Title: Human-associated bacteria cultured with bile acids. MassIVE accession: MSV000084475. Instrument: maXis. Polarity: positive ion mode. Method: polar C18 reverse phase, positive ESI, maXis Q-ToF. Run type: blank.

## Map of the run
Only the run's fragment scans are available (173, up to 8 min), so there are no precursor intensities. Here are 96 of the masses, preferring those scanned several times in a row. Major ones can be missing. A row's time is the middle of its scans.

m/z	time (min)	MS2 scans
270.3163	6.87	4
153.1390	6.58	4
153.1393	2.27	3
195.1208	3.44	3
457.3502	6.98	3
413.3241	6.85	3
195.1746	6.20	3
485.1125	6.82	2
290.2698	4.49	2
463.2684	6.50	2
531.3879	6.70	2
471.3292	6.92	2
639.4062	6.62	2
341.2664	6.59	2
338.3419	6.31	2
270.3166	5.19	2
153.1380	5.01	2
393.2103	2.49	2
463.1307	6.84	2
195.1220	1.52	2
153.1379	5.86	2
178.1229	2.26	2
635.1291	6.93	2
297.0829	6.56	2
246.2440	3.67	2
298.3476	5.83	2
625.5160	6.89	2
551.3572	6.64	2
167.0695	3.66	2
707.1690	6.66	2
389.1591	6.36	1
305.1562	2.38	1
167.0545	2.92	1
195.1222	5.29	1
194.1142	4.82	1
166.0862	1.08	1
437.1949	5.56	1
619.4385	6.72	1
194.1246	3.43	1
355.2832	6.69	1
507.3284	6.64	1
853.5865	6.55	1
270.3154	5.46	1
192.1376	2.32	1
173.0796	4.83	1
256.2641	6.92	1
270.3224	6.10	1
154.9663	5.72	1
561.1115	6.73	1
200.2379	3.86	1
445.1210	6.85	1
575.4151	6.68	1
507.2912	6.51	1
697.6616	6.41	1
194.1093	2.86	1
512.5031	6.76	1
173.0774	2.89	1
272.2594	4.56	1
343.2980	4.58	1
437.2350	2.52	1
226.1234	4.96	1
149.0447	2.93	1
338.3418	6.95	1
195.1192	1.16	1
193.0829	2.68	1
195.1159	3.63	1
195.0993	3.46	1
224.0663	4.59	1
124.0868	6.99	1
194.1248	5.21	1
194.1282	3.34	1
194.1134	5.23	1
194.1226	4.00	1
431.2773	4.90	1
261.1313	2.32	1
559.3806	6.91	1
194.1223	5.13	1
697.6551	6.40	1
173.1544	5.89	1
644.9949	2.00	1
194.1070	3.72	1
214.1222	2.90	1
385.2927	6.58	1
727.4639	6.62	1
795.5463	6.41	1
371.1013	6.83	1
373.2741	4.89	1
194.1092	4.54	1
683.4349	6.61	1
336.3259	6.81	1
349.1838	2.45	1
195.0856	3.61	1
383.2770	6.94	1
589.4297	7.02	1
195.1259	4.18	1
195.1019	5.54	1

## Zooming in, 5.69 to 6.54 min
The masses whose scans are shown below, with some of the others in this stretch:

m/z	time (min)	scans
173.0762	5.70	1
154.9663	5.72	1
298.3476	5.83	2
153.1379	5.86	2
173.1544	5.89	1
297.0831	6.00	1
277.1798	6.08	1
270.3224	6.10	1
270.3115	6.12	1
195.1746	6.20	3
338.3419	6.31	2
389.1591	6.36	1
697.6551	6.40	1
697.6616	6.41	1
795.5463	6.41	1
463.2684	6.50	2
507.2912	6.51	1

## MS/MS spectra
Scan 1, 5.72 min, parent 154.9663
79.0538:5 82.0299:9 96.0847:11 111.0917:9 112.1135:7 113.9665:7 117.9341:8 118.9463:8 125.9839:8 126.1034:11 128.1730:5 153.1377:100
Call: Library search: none. No formula scored well.

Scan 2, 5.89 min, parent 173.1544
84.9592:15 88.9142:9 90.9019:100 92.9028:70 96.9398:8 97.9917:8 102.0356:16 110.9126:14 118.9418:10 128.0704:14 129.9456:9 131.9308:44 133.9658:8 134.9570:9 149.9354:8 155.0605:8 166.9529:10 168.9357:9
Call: Ion formula probably C10H21O2+. This scan alone may not settle the call. Some main peaks are unassigned, so the spectrum may be mixed.

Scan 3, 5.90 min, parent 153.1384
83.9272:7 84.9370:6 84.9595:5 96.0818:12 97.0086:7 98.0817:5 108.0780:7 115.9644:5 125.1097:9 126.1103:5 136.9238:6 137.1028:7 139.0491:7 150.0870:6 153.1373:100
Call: Ion formula probably C9H17N2+.

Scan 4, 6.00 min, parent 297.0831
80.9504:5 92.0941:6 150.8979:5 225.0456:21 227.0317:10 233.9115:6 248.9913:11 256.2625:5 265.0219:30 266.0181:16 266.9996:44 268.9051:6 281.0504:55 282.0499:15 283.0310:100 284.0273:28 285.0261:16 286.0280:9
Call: Reads as siloxane background ion. This scan alone may not settle the call.

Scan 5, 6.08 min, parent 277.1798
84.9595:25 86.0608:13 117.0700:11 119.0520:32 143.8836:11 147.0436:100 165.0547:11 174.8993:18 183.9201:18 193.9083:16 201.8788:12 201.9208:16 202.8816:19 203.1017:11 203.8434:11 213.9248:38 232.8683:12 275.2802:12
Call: Ion formula C17H25O3+; adduct and structure open. Some main peaks are unassigned, so the spectrum may be mixed.

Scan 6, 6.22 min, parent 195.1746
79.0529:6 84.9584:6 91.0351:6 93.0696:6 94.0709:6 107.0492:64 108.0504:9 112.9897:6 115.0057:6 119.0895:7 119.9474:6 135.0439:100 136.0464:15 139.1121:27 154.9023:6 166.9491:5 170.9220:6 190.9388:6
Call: Ion formula probably C13H23O+. Some main peaks are unassigned, so the spectrum may be mixed.

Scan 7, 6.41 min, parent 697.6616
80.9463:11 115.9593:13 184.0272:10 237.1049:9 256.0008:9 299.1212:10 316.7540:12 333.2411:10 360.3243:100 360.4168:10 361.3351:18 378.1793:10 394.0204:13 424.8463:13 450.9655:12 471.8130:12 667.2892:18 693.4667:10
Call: Ion formula probably C44H86N2NaO2+. This scan alone may not settle the call.

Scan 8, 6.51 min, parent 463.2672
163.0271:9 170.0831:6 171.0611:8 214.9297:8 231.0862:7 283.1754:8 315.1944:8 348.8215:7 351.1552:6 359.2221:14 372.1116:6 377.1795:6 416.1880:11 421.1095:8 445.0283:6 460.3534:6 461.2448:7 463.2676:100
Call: Ion formula probably C24H40NaO7+.

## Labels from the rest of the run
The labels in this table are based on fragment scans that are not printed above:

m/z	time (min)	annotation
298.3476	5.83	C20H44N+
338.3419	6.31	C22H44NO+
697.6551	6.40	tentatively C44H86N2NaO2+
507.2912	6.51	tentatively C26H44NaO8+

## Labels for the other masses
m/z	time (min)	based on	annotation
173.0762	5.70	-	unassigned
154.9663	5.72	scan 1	unassigned
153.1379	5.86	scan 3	tentatively C9H17N2+
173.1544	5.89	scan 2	tentatively C10H21O2+ (the spectrum may be mixed)
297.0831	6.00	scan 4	probably a siloxane background ion
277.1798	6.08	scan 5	probably C17H25O3+ (the spectrum may be mixed)
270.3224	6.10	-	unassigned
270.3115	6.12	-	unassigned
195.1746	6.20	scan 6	tentatively C13H23O+ (the spectrum may be mixed)
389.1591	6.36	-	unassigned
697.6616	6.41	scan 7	tentatively C44H86N2NaO2+
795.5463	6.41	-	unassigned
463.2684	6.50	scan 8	tentatively C24H40NaO7+